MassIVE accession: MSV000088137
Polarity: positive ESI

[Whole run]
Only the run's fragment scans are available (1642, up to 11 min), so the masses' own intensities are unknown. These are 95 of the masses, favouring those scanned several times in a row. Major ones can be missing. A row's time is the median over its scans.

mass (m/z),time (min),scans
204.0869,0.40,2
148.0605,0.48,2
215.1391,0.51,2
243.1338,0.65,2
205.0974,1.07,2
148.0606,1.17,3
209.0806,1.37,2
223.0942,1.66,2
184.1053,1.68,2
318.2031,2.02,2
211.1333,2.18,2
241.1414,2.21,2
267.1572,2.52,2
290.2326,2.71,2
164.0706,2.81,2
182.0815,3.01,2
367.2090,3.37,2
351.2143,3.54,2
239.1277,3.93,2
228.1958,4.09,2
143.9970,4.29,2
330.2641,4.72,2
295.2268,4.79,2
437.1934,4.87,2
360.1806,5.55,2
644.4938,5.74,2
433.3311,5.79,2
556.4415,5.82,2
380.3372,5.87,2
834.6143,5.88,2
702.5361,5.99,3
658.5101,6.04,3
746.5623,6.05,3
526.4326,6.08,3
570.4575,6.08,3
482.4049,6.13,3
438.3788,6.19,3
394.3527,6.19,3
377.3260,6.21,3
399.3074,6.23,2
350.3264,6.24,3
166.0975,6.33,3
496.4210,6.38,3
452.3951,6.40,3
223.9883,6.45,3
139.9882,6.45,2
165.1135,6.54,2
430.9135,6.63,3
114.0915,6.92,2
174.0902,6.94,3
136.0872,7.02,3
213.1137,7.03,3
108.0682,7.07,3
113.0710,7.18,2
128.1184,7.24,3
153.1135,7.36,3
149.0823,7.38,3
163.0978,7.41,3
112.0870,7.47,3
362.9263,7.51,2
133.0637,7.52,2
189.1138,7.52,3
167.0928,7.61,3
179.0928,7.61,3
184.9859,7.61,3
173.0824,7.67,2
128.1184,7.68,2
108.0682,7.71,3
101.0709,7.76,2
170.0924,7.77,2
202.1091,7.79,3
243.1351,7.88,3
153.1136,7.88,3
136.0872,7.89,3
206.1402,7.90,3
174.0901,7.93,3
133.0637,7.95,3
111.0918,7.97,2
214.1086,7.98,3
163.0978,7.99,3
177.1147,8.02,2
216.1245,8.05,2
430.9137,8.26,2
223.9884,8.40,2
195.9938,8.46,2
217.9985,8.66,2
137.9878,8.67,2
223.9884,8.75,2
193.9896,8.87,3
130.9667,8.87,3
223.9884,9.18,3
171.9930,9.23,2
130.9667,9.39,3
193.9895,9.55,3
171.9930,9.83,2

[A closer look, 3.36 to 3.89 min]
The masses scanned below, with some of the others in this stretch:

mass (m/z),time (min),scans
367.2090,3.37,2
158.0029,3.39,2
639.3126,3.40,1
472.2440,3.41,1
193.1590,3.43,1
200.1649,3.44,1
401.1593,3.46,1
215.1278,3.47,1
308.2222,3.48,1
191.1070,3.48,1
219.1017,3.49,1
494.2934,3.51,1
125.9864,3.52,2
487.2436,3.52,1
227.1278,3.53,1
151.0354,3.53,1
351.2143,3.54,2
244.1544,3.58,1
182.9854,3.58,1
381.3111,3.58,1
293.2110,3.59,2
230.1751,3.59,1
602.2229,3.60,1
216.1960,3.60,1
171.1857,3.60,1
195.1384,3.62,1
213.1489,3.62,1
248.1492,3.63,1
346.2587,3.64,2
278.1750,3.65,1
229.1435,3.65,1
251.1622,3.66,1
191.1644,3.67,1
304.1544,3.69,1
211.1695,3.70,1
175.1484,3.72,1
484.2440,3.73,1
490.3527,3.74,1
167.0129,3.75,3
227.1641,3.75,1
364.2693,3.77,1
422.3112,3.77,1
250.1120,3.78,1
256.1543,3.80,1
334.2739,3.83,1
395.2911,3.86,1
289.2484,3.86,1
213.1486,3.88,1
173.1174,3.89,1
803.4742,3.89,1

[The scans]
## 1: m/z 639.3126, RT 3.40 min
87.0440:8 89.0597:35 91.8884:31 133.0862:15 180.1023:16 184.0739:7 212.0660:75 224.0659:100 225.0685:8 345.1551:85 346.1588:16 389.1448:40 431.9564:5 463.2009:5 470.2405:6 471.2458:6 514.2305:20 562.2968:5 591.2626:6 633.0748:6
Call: Low-mass fragments fit 133.0862 C6H13O3+, 89.0597 C4H9O2+, 87.0440 C4H7O2+. Possible markers: 89.0597 (polyethylene glycol unit). Formula: undetermined. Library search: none.

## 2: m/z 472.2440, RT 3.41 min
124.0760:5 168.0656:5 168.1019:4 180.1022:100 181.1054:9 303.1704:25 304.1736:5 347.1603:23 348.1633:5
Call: Ion formula probably C25H34N3O6+. A better scan would help confirm this.
Fragment ions: 124.0760 = C7H10NO+; 168.0656 = C8H10NO3+; 180.1022 = C10H14NO2+; 303.1704 = C17H23N2O3+; 347.1603 = C18H23N2O5+

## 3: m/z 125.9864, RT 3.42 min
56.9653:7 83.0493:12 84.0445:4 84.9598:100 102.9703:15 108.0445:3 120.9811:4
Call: Reads as calcium adduct ion (CaC3H4NO2+).

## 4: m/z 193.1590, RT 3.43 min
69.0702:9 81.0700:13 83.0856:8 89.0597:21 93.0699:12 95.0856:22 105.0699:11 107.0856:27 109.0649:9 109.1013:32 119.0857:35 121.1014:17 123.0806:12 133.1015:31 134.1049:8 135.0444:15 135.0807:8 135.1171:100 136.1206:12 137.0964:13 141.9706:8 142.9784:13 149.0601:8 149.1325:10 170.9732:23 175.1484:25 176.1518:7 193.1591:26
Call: Ion C13H21O+, likely [M+H]+ of C13H20O; structure open.
Chance of each structure for C13H20O [M+H]+: Ionone, CC(=O)C=CC1C(C)=CCCC1(C)C (0.09); 1-(3-methyl-6-prop-1-en-2-ylcyclohex-2-en-1-yl)propan-2-one, C=C(C)C1CCC(C)=CC1CC(C)=O (0.05); pseudoionone, CC(=O)C=CC=C(C)CCC=C(C)C (0.04); none of these (0.82)
Fragment ions: 69.0702 = C5H9+; 81.0700 = C6H9+; 83.0856 = C6H11+; 93.0699 = C7H9+; 95.0856 = C7H11+; 105.0699 = C8H9+; 107.0856 = C8H11+; 109.0649 = C7H9O+; 109.1013 = C8H13+; 119.0857 = C9H11+; 121.1014 = C9H13+; 123.0806 = C8H11O+; 133.1015 = C10H13+; 135.0807 = C9H11O+; 135.1171 = C10H15+; 137.0964 = C9H13O+; 149.1325 = C11H17+; 175.1484 = C13H19+; 193.1591 = C13H21O+ precursor

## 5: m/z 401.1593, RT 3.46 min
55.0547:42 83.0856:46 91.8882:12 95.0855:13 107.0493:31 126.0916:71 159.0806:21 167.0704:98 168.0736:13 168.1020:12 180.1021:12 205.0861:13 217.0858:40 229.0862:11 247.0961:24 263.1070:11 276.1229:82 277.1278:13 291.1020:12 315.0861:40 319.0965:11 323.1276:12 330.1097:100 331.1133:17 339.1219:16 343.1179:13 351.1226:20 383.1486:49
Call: The ion is C22H25O7+.
Fragment ions: 55.0547 = C4H7+; 83.0856 = C6H11+; 95.0855 = C7H11+; 107.0493 = C7H7O+; 159.0806 = C11H11O+; 167.0704 = C9H11O3+; 205.0861 = C12H13O3+; 217.0858 = C13H13O3+; 229.0862 = C14H13O3+; 247.0961 = C14H15O4+; 263.1070 = C18H15O2+; 291.1020 = C19H15O3+; 315.0861 = C17H15O6+; 319.0965 = C20H15O4+; 323.1276 = C20H19O4+; 330.1097 = C18H18O6+•; 343.1179 = C19H19O6+; 351.1226 = C21H19O5+; 383.1486 = C22H23O6+

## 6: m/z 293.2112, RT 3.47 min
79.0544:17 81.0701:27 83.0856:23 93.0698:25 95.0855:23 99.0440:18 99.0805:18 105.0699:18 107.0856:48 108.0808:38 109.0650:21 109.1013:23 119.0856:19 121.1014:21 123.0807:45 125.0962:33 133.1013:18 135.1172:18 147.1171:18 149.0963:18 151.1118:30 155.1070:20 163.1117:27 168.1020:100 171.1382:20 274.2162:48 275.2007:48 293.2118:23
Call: Ion C18H29O3+, likely [M+H]+ of C18H28O3; structure open.
Fragment ions: 79.0544 = C6H7+; 81.0701 = C6H9+; 83.0856 = C6H11+; 93.0698 = C7H9+; 95.0855 = C7H11+; 99.0440 = C5H7O2+; 99.0805 = C6H11O+; 105.0699 = C8H9+; 107.0856 = C8H11+; 109.0650 = C7H9O+; 109.1013 = C8H13+; 119.0856 = C9H11+; 121.1014 = C9H13+; 123.0807 = C8H11O+; 125.0962 = C8H13O+; 133.1013 = C10H13+; 135.1172 = C10H15+; 147.1171 = C11H15+; 149.0963 = C10H13O+; 151.1118 = C10H15O+; 155.1070 = C9H15O2+; 163.1117 = C11H15O+; 171.1382 = C10H19O2+; 275.2007 = C18H27O2+; 293.2118 = C18H29O3+ precursor

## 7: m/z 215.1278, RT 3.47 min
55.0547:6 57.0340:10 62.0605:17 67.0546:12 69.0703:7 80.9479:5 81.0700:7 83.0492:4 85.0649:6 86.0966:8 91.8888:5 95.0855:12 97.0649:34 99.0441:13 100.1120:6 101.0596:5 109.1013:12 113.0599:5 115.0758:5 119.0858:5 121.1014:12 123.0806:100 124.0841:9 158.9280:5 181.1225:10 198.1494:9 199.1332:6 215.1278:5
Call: Ion C11H19O4+, likely [M+H]+ of C11H18O4; structure open.
Fragment ions: 55.0547 = C4H7+; 57.0340 = C3H5O+; 67.0546 = C5H7+; 69.0703 = C5H9+; 81.0700 = C6H9+; 83.0492 = C5H7O+; 85.0649 = C5H9O+; 95.0855 = C7H11+; 97.0649 = C6H9O+; 99.0441 = C5H7O2+; 101.0596 = C5H9O2+; 109.1013 = C8H13+; 113.0599 = C6H9O2+; 115.0758 = C6H11O2+; 119.0858 = C9H11+; 121.1014 = C9H13+; 123.0806 = C8H11O+; 215.1278 = C11H19O4+ precursor

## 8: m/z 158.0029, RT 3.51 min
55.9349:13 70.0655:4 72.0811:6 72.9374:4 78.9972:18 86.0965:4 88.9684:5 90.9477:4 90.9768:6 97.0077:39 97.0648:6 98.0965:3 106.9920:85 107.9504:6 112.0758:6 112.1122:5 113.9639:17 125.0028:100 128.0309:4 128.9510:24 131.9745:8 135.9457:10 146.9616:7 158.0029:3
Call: Formula: undetermined. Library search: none.

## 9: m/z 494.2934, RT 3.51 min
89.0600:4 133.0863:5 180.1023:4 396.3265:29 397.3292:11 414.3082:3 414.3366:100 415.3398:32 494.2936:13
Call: Ion C27H44NO5S+, likely [M+H]+ of C27H43NO5S; structure open.
Fragment ions: 180.1023 = C10H14NO2+; 396.3265 = C27H42NO+; 414.3366 = C27H44NO2+; 494.2936 = C27H44NO5S+ precursor

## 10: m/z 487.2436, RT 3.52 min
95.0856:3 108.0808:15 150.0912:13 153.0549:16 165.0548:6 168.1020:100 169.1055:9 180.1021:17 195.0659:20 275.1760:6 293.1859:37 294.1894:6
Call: Formula candidates: C26H35N2O7+ 0.51. If C26H35N2O7+: fragment formulas: 293.1859 C16H25N2O3+, 275.1760 C16H23N2O2+, 195.0659 C10H11O4+, 180.1021 C10H14NO2+, 168.1020 C9H14NO2+, 165.0548 C9H9O3+, 153.0549 C8H9O3+, 150.0912 C9H12NO+, 108.0808 C7H10N+. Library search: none.

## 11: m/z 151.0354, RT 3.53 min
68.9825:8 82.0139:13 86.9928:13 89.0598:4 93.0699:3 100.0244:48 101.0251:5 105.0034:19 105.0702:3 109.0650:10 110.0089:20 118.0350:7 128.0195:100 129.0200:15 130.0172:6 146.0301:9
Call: Reads as magnesium adduct ion (MgC5H7N2O2+).

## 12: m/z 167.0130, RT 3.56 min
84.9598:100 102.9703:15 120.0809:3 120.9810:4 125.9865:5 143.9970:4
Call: Likely inorganic or metal-containing ion.

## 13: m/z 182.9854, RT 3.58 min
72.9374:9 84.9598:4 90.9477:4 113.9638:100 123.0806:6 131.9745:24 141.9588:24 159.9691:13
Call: Likely inorganic or metal-containing ion.

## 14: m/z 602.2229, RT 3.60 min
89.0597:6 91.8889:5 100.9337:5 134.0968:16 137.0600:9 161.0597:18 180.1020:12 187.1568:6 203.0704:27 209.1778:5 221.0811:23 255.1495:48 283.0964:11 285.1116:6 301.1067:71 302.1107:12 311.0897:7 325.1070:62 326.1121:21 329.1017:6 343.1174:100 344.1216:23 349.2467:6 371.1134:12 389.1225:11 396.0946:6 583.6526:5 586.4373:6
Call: Ion C30H36NO12+, likely [M+NH4]+ of C30H32O12; structure open. A better scan would help confirm this.
Fragment ions: 89.0597 = C4H9O2+; 137.0600 = C8H9O2+; 161.0597 = C10H9O2+; 180.1020 = C10H14NO2+; 203.0704 = C12H11O3+; 221.0811 = C12H13O4+; 283.0964 = C17H15O4+; 285.1116 = C17H17O4+; 301.1067 = C17H17O5+; 325.1070 = C19H17O5+; 329.1017 = C18H17O6+; 343.1174 = C19H19O6+; 371.1134 = C20H19O7+; 389.1225 = C20H21O8+

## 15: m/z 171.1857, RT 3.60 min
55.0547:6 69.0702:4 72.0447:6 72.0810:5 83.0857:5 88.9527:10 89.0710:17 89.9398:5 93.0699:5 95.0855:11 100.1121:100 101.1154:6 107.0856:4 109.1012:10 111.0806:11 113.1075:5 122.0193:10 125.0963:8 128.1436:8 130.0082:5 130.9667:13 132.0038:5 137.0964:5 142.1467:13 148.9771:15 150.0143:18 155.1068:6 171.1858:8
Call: Ion C10H23N2+, likely [M+H]+ of C10H22N2; structure open.
Fragment ions: 55.0547 = C4H7+; 69.0702 = C5H9+; 72.0810 = C4H10N+; 83.0857 = C6H11+; 93.0699 = C7H9+; 100.1121 = C6H14N+; 113.1075 = C6H13N2+; 128.1436 = C8H18N+; 171.1858 = C10H23N2+ precursor

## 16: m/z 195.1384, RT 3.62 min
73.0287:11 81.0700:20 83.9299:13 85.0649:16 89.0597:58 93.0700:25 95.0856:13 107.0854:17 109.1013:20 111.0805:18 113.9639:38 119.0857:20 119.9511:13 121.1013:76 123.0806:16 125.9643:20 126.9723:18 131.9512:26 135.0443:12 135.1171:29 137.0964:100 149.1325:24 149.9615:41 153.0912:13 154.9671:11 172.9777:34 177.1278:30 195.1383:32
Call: Ion C12H19O2+, likely [M+H]+ of C12H18O2; structure open.
Fragment ions: 73.0287 = C3H5O2+; 81.0700 = C6H9+; 85.0649 = C5H9O+; 93.0700 = C7H9+; 95.0856 = C7H11+; 107.0854 = C8H11+; 109.1013 = C8H13+; 111.0805 = C7H11O+; 119.0857 = C9H11+; 121.1013 = C9H13+; 123.0806 = C8H11O+; 135.1171 = C10H15+; 137.0964 = C9H13O+; 149.1325 = C11H17+; 153.0912 = C9H13O2+; 177.1278 = C12H17O+; 195.1383 = C12H19O2+ precursor

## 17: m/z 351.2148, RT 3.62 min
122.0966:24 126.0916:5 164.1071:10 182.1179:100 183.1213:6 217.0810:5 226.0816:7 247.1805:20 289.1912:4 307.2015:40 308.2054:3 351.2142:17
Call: Ion formula probably C18H32NaO5+. A better scan would help confirm this. Much of the strong signal is not assigned to this ion.

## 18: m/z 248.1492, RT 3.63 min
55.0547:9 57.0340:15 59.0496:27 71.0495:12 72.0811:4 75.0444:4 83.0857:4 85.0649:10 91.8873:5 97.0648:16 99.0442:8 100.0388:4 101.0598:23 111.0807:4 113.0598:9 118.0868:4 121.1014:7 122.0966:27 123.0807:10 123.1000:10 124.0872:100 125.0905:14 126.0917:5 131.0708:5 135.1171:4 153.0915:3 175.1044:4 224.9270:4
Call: Ion formula probably C11H22NO5+.
Fragment ions: 55.0547 = C4H7+; 57.0340 = C3H5O+; 59.0496 = C3H7O+; 71.0495 = C4H7O+; 75.0444 = C3H7O2+; 85.0649 = C5H9O+; 97.0648 = C6H9O+; 99.0442 = C5H7O2+; 101.0598 = C5H9O2+; 113.0598 = C6H9O2+; 121.1014 = C9H13+; 123.0807 = C8H11O+; 131.0708 = C6H11O3+

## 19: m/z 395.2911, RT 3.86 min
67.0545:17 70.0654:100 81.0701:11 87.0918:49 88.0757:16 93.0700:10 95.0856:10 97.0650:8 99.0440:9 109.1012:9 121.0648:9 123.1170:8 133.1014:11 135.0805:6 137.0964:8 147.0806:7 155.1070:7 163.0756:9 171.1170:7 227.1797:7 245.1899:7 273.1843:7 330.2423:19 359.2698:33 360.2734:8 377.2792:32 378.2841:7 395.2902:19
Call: Ion C22H39N2O4+, likely [M+H]+ of C22H38N2O4; structure open.
Fragment ions: 67.0545 = C5H7+; 70.0654 = C4H8N+; 81.0701 = C6H9+; 87.0918 = C4H11N2+; 88.0757 = C4H10NO+; 93.0700 = C7H9+; 95.0856 = C7H11+; 97.0650 = C6H9O+; 99.0440 = C5H7O2+; 109.1012 = C8H13+; 121.0648 = C8H9O+; 123.1170 = C9H15+; 133.1014 = C10H13+; 135.0805 = C9H11O+; 137.0964 = C9H13O+; 147.0806 = C10H11O+; 155.1070 = C9H15O2+; 163.0756 = C10H11O2+; 171.1170 = C13H15+; 245.1899 = C17H25O+; 330.2423 = C21H32NO2+; 359.2698 = C22H35N2O2+; 377.2792 = C22H37N2O3+; 395.2902 = C22H39N2O4+ precursor

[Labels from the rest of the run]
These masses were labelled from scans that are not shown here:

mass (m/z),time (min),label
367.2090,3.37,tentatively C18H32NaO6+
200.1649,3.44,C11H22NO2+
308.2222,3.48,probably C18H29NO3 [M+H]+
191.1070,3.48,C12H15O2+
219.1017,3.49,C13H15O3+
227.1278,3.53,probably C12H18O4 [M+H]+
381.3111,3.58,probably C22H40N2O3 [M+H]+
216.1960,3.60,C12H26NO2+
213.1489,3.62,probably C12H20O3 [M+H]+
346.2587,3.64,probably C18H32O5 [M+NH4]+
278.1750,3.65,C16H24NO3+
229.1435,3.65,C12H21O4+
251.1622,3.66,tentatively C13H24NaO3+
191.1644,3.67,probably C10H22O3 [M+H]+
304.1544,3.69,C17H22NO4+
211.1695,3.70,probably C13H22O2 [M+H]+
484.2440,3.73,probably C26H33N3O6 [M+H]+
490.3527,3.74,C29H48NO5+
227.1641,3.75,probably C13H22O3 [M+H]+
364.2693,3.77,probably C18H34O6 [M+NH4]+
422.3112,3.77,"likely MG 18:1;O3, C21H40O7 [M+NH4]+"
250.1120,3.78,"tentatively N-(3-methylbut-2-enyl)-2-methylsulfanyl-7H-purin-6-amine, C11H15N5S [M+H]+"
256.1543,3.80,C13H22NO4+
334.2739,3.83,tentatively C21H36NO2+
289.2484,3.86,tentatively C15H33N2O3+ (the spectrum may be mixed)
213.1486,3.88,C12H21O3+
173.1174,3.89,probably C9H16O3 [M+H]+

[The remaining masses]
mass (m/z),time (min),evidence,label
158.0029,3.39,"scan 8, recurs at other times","unlabelled (perhaps background, or a peak's tail)"
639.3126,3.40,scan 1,unlabelled
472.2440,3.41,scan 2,tentatively C25H34N3O6+
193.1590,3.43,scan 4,probably C13H20O [M+H]+
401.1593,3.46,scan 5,C22H25O7+
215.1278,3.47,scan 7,probably C11H18O4 [M+H]+
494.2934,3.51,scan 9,probably C27H43NO5S [M+H]+
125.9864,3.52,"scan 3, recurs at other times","probably a calcium adduct ion (perhaps background, or a peak's tail)"
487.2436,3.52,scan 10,unlabelled
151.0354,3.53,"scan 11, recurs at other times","probably a magnesium adduct ion (perhaps background, or a peak's tail)"
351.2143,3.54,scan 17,tentatively C18H32NaO5+ (the spectrum may be mixed)
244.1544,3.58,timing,probably [M+NH4]+ of the molecule that gives 227.1278 (C12H18O4)
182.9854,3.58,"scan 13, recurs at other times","probably an inorganic or metal-containing ion (perhaps background, or a peak's tail)"
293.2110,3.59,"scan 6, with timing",probably [M+H-2H2O]+ of the molecule that gives 346.2587 (C18H32O5)
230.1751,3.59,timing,probably [M+NH4]+ of the molecule that gives 213.1489 (C12H20O3)
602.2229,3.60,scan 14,probably C30H32O12 [M+NH4]+
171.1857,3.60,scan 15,probably C10H22N2 [M+H]+
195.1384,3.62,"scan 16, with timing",probably [M+H-H2O]+ of the molecule that gives 213.1489 (C12H20O3)
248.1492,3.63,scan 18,tentatively C11H22NO5+
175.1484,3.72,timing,probably [M+H-2H2O]+ of the molecule that gives 211.1695 (C13H22O2)
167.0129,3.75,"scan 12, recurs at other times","probably an inorganic or metal-containing ion (perhaps background, or a peak's tail)"
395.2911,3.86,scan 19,probably C22H38N2O4 [M+H]+
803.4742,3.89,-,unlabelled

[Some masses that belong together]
- At 3.53 min, 2 masses probably come from one molecule, C12H18O4: 227.1278 [M+H]+ and 244.1544 [M+NH4]+.
- At 3.62 min, 3 masses probably come from one molecule, C12H20O3: 213.1489 [M+H]+, 230.1751 [M+NH4]+ and 195.1384 [M+H-H2O]+.
- At 3.64 min, 2 masses probably come from one molecule, C18H32O5: 346.2587 [M+NH4]+ and 293.2110 [M+H-2H2O]+.
- At 3.70 min, 2 masses probably come from one molecule, C13H22O2: 211.1695 [M+H]+ and 175.1484 [M+H-2H2O]+.